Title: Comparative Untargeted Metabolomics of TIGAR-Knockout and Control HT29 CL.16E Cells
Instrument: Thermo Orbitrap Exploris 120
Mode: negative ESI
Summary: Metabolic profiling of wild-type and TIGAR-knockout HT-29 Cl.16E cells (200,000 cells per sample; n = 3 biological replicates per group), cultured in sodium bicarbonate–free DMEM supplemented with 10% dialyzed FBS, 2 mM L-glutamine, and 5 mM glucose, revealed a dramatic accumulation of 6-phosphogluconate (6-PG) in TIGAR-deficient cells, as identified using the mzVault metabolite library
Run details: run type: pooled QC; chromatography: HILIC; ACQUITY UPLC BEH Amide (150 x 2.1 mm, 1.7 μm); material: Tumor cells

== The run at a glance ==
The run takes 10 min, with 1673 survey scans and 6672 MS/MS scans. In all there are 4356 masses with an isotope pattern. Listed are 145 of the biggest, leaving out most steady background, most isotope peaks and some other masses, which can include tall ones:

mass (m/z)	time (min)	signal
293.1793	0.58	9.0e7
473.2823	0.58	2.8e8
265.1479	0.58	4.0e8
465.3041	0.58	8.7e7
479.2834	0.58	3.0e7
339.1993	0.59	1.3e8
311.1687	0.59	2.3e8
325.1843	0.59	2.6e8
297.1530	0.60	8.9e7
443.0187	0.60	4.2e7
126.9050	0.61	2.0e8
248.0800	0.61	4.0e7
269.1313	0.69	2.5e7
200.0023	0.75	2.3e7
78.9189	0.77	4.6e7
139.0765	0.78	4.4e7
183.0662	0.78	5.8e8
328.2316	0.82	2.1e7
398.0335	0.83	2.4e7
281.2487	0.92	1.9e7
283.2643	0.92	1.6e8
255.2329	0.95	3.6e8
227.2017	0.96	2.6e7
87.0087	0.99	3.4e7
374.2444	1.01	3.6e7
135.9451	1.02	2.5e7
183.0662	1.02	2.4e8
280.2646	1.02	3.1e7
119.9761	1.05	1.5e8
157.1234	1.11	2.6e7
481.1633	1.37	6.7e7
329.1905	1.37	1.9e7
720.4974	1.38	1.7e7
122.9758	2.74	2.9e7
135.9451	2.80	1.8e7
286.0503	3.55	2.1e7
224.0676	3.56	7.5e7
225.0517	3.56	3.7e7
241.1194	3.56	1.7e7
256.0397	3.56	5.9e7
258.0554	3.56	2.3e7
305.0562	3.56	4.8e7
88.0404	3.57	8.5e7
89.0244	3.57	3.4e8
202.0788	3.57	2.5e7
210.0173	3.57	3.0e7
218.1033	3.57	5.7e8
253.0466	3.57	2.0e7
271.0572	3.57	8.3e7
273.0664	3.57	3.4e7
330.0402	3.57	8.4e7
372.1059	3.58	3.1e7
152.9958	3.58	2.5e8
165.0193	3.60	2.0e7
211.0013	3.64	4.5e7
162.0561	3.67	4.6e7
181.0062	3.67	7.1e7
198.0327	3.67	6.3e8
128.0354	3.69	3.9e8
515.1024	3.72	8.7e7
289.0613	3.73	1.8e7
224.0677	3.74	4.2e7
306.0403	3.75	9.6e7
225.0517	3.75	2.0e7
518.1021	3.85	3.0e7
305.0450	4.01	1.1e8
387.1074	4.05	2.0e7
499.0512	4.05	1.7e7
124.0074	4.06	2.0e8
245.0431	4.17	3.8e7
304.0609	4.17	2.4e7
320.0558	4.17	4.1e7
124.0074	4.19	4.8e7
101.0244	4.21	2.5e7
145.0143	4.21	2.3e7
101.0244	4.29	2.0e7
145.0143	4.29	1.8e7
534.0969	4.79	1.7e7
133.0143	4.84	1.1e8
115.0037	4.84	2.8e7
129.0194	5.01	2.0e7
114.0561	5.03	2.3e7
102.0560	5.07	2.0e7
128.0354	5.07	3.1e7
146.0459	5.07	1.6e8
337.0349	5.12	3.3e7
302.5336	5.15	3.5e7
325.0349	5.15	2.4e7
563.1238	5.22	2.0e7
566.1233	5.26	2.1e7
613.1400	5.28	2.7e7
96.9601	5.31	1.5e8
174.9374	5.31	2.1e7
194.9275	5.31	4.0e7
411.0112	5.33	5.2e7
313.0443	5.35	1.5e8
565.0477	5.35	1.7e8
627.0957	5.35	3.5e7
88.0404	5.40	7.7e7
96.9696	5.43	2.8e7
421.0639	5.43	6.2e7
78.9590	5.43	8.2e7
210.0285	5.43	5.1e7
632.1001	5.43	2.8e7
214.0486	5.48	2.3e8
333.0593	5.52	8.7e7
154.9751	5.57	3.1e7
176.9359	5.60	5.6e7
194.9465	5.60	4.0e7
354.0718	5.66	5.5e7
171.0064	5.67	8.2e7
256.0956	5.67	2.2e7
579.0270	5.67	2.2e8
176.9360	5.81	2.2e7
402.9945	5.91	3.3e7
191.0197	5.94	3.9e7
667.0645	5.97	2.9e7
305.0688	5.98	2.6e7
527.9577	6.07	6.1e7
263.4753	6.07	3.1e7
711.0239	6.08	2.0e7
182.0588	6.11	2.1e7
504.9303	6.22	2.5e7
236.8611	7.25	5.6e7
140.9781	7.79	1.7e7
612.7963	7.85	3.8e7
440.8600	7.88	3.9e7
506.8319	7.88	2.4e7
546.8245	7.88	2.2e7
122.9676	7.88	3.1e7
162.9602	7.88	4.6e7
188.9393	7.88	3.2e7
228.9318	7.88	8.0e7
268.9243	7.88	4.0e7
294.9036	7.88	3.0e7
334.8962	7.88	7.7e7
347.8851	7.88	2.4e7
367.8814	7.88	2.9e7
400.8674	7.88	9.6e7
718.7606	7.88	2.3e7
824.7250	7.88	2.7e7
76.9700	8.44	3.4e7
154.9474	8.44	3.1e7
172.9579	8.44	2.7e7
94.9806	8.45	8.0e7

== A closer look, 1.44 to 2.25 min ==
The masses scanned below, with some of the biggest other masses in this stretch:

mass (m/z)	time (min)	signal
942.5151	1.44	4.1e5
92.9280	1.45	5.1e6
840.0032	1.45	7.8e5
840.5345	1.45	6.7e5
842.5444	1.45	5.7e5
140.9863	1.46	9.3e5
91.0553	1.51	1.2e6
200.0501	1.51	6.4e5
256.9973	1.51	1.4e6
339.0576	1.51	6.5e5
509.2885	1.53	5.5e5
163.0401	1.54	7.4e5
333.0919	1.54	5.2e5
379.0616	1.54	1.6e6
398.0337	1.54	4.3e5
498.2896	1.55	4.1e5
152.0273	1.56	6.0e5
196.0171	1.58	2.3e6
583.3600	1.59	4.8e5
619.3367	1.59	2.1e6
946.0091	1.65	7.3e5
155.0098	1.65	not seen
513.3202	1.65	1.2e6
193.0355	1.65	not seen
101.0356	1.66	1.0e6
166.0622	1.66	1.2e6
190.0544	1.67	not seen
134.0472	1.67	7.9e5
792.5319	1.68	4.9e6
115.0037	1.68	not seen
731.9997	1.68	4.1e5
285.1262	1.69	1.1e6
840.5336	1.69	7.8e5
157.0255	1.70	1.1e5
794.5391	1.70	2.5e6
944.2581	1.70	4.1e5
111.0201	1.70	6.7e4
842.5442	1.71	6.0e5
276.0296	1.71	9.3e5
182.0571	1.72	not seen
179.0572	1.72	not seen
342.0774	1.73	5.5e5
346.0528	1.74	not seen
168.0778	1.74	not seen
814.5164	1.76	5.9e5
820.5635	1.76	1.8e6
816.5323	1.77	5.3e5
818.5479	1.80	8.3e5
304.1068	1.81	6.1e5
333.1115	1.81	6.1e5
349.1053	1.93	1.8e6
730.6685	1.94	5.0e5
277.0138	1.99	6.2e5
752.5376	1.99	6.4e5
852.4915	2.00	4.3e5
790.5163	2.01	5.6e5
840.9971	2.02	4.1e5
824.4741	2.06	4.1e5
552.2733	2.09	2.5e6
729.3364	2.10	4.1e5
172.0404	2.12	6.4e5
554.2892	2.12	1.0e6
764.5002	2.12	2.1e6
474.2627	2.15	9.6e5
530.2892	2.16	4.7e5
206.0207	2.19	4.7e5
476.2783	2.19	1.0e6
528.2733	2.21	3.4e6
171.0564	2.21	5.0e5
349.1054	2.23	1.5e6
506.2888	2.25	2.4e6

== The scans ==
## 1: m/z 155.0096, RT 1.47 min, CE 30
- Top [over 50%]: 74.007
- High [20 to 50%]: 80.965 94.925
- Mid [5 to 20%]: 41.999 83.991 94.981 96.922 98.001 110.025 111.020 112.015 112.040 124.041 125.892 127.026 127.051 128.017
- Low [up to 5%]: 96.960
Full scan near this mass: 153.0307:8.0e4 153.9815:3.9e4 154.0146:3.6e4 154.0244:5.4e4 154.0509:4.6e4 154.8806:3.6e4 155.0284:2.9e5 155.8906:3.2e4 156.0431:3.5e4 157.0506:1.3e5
Ion C5H3N2O4-, likely [M-H]- of C5H4N2O4; structure open. Much of the strong signal is not assigned to this ion.

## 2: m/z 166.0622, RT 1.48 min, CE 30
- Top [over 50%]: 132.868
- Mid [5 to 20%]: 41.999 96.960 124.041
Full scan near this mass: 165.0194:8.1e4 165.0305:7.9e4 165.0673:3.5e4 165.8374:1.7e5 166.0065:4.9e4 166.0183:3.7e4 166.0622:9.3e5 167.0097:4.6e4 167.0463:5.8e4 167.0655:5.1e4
Ion formula C7H8N3O2-; adduct and structure open. This scan alone may not settle the call. Much of the strong signal is not assigned to this ion.

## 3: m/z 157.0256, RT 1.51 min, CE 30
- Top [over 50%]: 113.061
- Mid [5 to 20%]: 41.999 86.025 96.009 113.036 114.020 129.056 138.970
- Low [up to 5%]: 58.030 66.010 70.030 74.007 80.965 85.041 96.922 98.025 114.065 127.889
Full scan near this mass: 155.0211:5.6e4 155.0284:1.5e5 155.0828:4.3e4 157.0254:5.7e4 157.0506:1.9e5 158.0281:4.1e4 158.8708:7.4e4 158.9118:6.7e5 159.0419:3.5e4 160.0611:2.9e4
Small ions: 114.020 C4H4NO3-, 113.036 C4H5N2O2-, 96.009 C4H2NO2-, 86.025 C3H4NO2-. Formula: undetermined. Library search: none. The spectrum may be mixed.

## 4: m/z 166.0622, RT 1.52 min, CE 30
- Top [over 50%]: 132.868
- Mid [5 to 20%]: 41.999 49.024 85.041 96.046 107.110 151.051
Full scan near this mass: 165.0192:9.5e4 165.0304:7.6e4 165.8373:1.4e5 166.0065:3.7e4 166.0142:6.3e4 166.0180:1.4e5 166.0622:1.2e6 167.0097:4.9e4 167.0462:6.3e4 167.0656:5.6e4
Ion formula C7H8N3O2-; adduct and structure open. This scan alone may not settle the call. Much of the strong signal is not assigned to this ion.

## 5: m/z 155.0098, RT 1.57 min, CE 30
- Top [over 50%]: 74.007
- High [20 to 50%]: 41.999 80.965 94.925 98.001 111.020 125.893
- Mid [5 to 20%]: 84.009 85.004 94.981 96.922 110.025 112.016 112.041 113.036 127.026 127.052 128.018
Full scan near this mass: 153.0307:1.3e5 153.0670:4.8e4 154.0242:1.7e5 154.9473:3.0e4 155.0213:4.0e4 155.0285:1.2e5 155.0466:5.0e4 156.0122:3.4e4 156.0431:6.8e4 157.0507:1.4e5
Ion C5H3N2O4-, likely [M-H]- of C5H4N2O4; structure open. Much of the strong signal is not assigned to this ion.

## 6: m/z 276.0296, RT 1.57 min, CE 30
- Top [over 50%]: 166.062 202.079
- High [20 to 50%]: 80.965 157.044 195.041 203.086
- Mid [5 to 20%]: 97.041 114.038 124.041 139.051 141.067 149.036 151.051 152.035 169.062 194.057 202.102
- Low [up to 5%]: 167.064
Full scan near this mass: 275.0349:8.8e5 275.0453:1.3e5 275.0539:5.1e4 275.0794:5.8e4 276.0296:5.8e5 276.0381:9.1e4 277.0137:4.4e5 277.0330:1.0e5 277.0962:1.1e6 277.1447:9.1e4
Ion formula probably C8H10N3O6S-.
Peaks:
- 195.041: C8H7N2O4- (loss of H3NO2S)
- 194.057: C8H8N3O3- (loss of H2O3S)
- 169.062: C7H9N2O3-
- 166.062: C7H8N3O2-
- 157.044: C6H9N2OS-
- 152.035: C7H6NO3-
- 151.051: C7H7N2O2-
- 149.036: C7H5N2O2-
- 141.067: C6H9N2O2-
- 139.051: C6H7N2O2-
- 124.041: C6H6NO2-
- 114.038: C5H8NS-
- 97.041: C4H5N2O-
- 80.965: HO3S-

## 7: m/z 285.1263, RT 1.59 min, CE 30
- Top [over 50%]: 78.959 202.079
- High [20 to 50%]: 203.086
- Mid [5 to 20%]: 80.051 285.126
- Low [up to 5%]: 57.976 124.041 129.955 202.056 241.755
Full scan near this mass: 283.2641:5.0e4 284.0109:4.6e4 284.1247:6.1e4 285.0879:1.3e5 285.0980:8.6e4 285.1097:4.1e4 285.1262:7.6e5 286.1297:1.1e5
Ion formula probably C14H22O4P-. Class: Organic phosphoric acids and derivatives.
Peaks:
- 285.126: C14H22O4P- (precursor)
- 78.959: O3P-
Structure candidates for C14H23O4P [M-H]-, most likely first:
- (2,4-ditert-butylphenyl) dihydrogen phosphate, CC(C)(C)c1ccc(OP(=O)(O)O)c(C(C)(C)C)c1: 15%
- (4-octylphenyl) dihydrogen phosphate, CCCCCCCCc1ccc(OP(=O)(O)O)cc1: 4%
- something else: 81%

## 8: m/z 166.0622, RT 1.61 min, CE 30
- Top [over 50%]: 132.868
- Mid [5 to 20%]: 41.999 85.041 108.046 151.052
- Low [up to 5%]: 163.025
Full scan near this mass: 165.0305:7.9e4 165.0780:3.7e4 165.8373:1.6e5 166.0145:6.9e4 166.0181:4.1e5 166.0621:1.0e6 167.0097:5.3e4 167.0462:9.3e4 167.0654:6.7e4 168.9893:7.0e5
Ion formula C7H8N3O2-; adduct and structure open. This scan alone may not settle the call. Much of the strong signal is not assigned to this ion.

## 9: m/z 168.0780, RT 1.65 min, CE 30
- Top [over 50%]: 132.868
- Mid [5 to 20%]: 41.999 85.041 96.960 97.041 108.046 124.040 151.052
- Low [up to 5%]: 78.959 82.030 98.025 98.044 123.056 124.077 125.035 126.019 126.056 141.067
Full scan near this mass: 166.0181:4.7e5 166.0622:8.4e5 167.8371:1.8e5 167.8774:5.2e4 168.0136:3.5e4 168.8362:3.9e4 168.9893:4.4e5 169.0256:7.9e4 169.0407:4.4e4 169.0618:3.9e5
Ion C7H10N3O2-, likely [M-H]- of C7H11N3O2; structure open. Much of the strong signal is not assigned to this ion.

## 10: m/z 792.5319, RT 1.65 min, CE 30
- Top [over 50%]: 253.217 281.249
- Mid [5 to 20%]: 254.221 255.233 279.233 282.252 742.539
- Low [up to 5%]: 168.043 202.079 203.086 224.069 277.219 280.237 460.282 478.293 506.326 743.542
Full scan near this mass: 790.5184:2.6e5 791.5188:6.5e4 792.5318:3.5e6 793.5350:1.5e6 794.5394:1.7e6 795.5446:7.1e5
Probably PC 34:2, C42H80NO8P, as [M+Cl]-.
Peaks:
- 281.249: C18H33O2-
- 279.233: C18H31O2-
- 255.233: C16H31O2-
- 253.217: C16H29O2-

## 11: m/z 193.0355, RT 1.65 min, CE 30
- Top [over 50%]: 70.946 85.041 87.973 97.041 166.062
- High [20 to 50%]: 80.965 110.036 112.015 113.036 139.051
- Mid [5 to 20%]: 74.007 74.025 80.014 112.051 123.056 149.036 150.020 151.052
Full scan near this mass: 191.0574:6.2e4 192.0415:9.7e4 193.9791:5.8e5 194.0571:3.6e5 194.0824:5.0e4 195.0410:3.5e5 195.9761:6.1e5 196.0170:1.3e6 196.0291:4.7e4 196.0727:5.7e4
Small ions: 113.036 C4H5N2O2-, 112.051 C4H6N3O-, 110.036 C4H4N3O-, 97.041 C4H5N2O-, 85.041 C3H5N2O-, 80.014 C4H2NO-, 74.025 C2H4NO2-. Formula: undetermined. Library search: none.

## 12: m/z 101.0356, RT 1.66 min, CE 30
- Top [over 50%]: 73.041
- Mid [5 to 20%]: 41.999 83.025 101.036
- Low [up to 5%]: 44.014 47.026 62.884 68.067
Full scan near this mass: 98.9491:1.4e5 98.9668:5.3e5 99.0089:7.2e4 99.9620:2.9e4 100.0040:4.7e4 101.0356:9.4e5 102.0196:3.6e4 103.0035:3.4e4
Ion formula C3H5N2O2-; adduct and structure open. Class: Carboxylic acids and derivatives.
Peaks:
- 101.036: C3H5N2O2- (precursor)
- 83.025: C3H3N2O- (loss of H2O)
- 73.041: C2H5N2O- (loss of CO)
- 41.999: CNO- (loss of C2H5NO)

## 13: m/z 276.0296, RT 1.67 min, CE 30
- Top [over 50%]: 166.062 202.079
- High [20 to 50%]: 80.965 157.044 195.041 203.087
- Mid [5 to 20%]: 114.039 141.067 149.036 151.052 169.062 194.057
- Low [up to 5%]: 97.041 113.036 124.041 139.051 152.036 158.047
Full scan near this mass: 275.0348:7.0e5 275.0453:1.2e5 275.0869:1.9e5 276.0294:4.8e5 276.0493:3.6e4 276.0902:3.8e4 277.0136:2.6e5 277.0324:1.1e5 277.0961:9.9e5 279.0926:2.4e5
Small ions: 169.062 C7H9N2O3-, 141.067 C6H9N2O2-. Formula: undetermined. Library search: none.

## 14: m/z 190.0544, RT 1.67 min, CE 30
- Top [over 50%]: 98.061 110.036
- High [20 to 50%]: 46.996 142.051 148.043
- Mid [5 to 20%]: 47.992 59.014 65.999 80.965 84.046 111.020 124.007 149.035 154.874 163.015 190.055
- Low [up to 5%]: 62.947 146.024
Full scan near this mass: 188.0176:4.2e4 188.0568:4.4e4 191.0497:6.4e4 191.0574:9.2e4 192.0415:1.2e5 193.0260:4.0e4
Likely N-acetyl-dl-methionine, CSCCC(NC(C)=O)C(=O)O (C7H13NO3S, [M-H]-). Class: Carboxylic acids and derivatives.
Peaks:
- 190.055: C7H12NO3S- (precursor)
- 148.043: C5H10NO2S- (loss of C2H2O)
- 142.051: C6H8NO3- (loss of CH4S)
- 124.007: C2H6NO3S- (loss of C5H6)
- 98.061: C5H8NO- (loss of C2H4O2S)
- 84.046: C4H6NO-
- 80.965: HO3S-
- 65.999: C3NO-
- 59.014: C2H3O2- acetate or sugar cross-ring ion
- 46.996: CH3S-
Structure candidates for C7H13NO3S [M-H]-, most likely first:
- N-acetyl-dl-methionine, CSCCC(NC(C)=O)C(=O)O: 86%
- something else: 14%

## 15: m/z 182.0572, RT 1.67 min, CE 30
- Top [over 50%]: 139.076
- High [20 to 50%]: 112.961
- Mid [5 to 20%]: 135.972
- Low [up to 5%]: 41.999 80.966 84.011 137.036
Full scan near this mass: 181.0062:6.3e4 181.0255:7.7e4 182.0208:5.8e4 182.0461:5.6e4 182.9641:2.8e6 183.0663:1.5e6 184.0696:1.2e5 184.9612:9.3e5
Ion formula probably C7H8N3O3-. Another ion of the same compound would help confirm this. Much of the strong signal is not assigned to this ion.

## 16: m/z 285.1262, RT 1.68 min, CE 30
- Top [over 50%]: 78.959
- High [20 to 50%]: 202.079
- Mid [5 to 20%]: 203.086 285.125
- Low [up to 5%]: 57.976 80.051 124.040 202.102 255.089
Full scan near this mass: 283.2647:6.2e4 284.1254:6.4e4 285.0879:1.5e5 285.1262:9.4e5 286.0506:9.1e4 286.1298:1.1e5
Ion formula probably C14H22O4P-. Class: Organic phosphoric acids and derivatives.
Peaks:
- 285.125: C14H22O4P- (precursor)
- 78.959: O3P-
Structure candidates for C14H23O4P [M-H]-, most likely first:
- (2,4-ditert-butylphenyl) dihydrogen phosphate, CC(C)(C)c1ccc(OP(=O)(O)O)c(C(C)(C)C)c1: 15%
- (4-octylphenyl) dihydrogen phosphate, CCCCCCCCc1ccc(OP(=O)(O)O)cc1: 4%
- something else: 81%

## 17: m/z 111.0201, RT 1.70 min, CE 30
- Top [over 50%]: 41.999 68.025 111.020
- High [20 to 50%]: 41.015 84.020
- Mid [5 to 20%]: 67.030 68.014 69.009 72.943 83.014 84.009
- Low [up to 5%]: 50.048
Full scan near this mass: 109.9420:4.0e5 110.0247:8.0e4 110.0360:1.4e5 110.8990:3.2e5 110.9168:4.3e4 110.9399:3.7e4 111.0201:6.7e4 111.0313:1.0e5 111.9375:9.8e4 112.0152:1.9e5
Ion C4H3N2O2-, likely [M-H]- of C4H4N2O2; structure open.
Peaks:
- 111.020: C4H3N2O2- (precursor)
- 84.009: C3H2NO2- (loss of HCN)
- 69.009: C2HN2O- (loss of C2H2O)
- 68.014: C3H2NO- (loss of HNCO)
- 67.030: C3H3N2- (loss of CO2)
- 41.999: CNO- (loss of C3H3NO)
Structure candidates for C4H4N2O2 [M-H]-, most likely first:
- Uracil, O=c1cc[nH]c(=O)[nH]1: 19%
- 4-hydroxy-1H-pyrimidin-6-one, O=c1cc(O)nc[nH]1: 11%
- something else: 70%

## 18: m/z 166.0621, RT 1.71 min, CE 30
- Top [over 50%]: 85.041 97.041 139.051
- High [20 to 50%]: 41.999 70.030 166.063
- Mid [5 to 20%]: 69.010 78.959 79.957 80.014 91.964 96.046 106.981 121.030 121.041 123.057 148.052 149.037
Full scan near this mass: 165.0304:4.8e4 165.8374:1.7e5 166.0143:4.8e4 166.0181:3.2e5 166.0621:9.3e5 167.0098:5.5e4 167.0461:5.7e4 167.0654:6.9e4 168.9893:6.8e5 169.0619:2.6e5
Ion formula C7H8N3O2-; adduct and structure open.
Peaks:
- 166.063: C7H8N3O2- (precursor)
- 148.052: C7H6N3O- (loss of H2O)
- 139.051: C6H7N2O2- (loss of HCN)
- 123.057: C6H7N2O- (loss of HNCO)
- 121.041: C6H5N2O- (loss of CH3NO)
- 97.041: C4H5N2O- (loss of C3H3NO)
- 96.046: C5H6NO- (loss of C2H2N2O)
- 85.041: C3H5N2O- (loss of C4H3NO)
- 80.014: C4H2NO- (loss of C3H6N2O)
- 70.030: C3H4NO- (loss of C4H4N2O)
- 69.010: C2HN2O- (loss of C5H7NO)
- 41.999: CNO-

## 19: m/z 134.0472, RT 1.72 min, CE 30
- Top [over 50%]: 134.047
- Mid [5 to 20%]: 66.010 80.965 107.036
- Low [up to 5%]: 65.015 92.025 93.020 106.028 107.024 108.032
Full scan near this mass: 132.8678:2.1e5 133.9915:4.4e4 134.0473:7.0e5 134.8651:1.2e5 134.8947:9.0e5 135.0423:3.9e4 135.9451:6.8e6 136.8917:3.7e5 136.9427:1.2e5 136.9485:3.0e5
Ion C5H4N5-, likely [M-H]- of C5H5N5; structure open.
Peaks:
- 134.047: C5H4N5- (precursor)
- 107.036: C4H3N4- (loss of HCN)
- 106.028: C4H2N4-•
- 92.025: C4H2N3- (loss of CH2N2)
- 65.015: C3HN2- (loss of C2H3N3)

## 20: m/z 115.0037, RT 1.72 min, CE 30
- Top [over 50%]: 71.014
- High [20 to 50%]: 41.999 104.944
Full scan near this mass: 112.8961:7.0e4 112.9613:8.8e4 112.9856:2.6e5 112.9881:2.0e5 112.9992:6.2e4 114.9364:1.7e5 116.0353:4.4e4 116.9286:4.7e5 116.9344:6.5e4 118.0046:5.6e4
Ion formula C4H3O4-; adduct and structure open.
Peaks:
- 71.014: C3H3O2- (loss of CO2)

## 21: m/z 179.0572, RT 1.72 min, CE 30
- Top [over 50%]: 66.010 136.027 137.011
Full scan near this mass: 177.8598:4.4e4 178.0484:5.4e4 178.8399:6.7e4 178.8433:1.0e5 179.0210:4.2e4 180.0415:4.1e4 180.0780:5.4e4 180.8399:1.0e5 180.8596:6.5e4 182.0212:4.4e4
Ion C7H7N4O2-, likely [M-H]- of C7H8N4O2; structure open.
Peaks:
- 137.011: C4HN4O2- (loss of C3H6)
- 136.027: C6H4N2O2-•

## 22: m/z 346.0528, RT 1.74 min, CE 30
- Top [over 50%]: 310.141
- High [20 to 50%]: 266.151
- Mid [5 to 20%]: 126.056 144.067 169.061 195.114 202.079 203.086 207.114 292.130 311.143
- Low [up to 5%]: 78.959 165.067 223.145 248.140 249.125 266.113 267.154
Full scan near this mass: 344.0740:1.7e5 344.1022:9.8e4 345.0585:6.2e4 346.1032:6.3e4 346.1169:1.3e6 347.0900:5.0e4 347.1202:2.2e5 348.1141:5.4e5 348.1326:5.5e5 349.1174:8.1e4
Small ions: 144.067 C6H10NO3-, 126.056 C6H8NO2-. Formula: undetermined. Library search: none.

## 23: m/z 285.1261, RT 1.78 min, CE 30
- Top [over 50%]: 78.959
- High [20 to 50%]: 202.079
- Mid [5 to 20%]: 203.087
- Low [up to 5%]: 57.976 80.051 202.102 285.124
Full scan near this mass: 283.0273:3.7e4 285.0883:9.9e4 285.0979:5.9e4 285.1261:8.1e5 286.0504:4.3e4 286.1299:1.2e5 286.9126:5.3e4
Ion formula probably C14H22O4P-. Class: Organic phosphoric acids and derivatives.
Peaks:
- 285.124: C14H22O4P- (precursor)
- 78.959: O3P-
Structure candidates for C14H23O4P [M-H]-, most likely first:
- (2,4-ditert-butylphenyl) dihydrogen phosphate, CC(C)(C)c1ccc(OP(=O)(O)O)c(C(C)(C)C)c1: 15%
- (4-octylphenyl) dihydrogen phosphate, CCCCCCCCc1ccc(OP(=O)(O)O)cc1: 4%
- something else: 81%

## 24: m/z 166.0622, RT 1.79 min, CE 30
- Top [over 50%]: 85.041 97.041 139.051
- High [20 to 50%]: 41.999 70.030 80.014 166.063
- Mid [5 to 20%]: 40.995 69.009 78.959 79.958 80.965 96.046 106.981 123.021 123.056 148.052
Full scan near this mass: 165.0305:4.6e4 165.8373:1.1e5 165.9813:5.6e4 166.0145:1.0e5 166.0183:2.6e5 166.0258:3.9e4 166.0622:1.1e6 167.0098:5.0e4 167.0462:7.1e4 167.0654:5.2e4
Ion formula C7H8N3O2-; adduct and structure open.
Peaks:
- 166.063: C7H8N3O2- (precursor)
- 148.052: C7H6N3O- (loss of H2O)
- 139.051: C6H7N2O2- (loss of HCN)
- 123.056: C6H7N2O- (loss of HNCO)
- 123.021: C5H3N2O2- (loss of C2H5N)
- 97.041: C4H5N2O- (loss of C3H3NO)
- 96.046: C5H6NO- (loss of C2H2N2O)
- 85.041: C3H5N2O- (loss of C4H3NO)
- 80.014: C4H2NO- (loss of C3H6N2O)
- 70.030: C3H4NO- (loss of C4H4N2O)
- 69.009: C2HN2O- (loss of C5H7NO)
- 41.999: CNO-

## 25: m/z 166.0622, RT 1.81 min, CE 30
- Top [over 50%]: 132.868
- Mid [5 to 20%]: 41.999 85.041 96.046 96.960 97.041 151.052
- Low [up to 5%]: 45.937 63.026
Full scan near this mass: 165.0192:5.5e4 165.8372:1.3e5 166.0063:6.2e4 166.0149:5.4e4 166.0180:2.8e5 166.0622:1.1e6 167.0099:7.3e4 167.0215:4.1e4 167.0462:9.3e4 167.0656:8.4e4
Ion formula C7H8N3O2-; adduct and structure open. This scan alone may not settle the call. Much of the strong signal is not assigned to this ion.

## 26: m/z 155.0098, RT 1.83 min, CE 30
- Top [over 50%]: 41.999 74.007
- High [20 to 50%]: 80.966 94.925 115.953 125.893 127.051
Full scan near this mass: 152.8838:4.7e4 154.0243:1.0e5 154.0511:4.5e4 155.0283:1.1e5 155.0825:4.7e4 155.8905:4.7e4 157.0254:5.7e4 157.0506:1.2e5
Ion formula probably C5H3N2O4-. Much of the strong signal is not assigned to this ion.

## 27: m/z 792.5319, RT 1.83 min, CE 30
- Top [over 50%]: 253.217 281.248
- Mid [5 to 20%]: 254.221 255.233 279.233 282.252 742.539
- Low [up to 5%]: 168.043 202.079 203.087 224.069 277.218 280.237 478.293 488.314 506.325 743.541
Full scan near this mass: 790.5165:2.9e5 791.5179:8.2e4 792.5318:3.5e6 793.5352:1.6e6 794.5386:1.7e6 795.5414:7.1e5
Probably PC 34:2, C42H80NO8P, as [M+Cl]-.
Peaks:
- 281.248: C18H33O2-
- 279.233: C18H31O2-
- 255.233: C16H31O2-
- 253.217: C16H29O2-

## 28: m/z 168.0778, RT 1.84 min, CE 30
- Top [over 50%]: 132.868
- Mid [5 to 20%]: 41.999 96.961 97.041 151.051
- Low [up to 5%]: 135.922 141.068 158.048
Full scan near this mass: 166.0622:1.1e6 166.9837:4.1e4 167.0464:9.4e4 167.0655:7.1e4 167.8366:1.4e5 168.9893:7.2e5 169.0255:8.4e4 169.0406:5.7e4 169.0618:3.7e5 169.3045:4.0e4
Ion C7H10N3O2-, likely [M-H]- of C7H11N3O2; structure open. Much of the strong signal is not assigned to this ion.

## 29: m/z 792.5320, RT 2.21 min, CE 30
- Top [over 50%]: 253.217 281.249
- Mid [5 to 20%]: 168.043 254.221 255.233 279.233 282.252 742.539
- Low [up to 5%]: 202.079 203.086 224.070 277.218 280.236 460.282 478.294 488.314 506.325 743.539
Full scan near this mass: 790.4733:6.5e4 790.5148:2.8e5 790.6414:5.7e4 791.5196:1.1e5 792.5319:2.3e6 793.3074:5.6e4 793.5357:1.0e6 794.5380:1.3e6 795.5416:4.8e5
Probably PC 34:2, C42H80NO8P, as [M+Cl]-.
Peaks:
- 281.249: C18H33O2-
- 279.233: C18H31O2-
- 255.233: C16H31O2-
- 253.217: C16H29O2-

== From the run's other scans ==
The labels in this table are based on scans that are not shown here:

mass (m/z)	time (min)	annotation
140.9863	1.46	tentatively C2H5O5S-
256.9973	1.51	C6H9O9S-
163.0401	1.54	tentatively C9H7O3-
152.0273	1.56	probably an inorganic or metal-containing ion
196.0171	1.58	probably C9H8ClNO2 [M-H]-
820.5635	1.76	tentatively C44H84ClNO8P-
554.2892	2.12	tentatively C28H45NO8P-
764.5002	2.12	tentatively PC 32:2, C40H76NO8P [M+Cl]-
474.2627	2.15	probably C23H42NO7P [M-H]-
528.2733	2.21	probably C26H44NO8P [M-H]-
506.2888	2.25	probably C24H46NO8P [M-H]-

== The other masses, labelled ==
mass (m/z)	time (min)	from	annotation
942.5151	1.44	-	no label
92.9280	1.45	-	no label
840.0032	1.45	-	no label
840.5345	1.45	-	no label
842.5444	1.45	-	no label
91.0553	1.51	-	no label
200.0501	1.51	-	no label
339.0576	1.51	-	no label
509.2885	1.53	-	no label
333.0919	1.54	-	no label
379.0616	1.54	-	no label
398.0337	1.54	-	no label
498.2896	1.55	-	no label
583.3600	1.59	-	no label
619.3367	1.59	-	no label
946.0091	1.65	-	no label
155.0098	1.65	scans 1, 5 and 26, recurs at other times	probably C5H4N2O4 [M-H]- (the spectrum may be mixed) (not in the survey scan, so doubtful) (perhaps background, or a peak's tail)
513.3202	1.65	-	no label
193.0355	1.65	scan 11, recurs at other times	no label (perhaps background, or a peak's tail)
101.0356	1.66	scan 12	C3H5N2O2-
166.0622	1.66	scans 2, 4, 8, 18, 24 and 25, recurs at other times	probably C7H8N3O2- (the spectrum may be mixed) (perhaps background, or a peak's tail)
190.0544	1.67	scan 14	likely N-acetyl-dl-methionine, C7H13NO3S [M-H]- (not in the survey scan, so doubtful)
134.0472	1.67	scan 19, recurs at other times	probably C5H5N5 [M-H]- (perhaps background, or a peak's tail)
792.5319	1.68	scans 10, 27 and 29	likely PC 34:2, C42H80NO8P [M+Cl]-
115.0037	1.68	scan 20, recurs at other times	C4H3O4- (not in the survey scan, so doubtful) (perhaps background, or a peak's tail)
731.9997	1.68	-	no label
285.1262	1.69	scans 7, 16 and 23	tentatively C14H22O4P-
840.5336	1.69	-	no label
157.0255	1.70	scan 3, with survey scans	probably an isotope peak of 155.0284
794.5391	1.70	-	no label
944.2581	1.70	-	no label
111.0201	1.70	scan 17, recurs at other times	probably C4H4N2O2 [M-H]- (perhaps background, or a peak's tail)
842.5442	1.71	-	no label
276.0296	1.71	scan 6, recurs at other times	tentatively C8H10N3O6S- (perhaps background, or a peak's tail)
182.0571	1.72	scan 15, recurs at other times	tentatively C7H8N3O3- (the spectrum may be mixed) (not in the survey scan, so doubtful) (perhaps background, or a peak's tail)
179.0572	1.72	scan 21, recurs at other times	probably C7H8N4O2 [M-H]- (not in the survey scan, so doubtful) (perhaps background, or a peak's tail)
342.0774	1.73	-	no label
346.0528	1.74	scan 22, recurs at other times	no label (perhaps background, or a peak's tail)
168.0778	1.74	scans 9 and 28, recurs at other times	probably C7H11N3O2 [M-H]- (the spectrum may be mixed) (not in the survey scan, so doubtful) (perhaps background, or a peak's tail)
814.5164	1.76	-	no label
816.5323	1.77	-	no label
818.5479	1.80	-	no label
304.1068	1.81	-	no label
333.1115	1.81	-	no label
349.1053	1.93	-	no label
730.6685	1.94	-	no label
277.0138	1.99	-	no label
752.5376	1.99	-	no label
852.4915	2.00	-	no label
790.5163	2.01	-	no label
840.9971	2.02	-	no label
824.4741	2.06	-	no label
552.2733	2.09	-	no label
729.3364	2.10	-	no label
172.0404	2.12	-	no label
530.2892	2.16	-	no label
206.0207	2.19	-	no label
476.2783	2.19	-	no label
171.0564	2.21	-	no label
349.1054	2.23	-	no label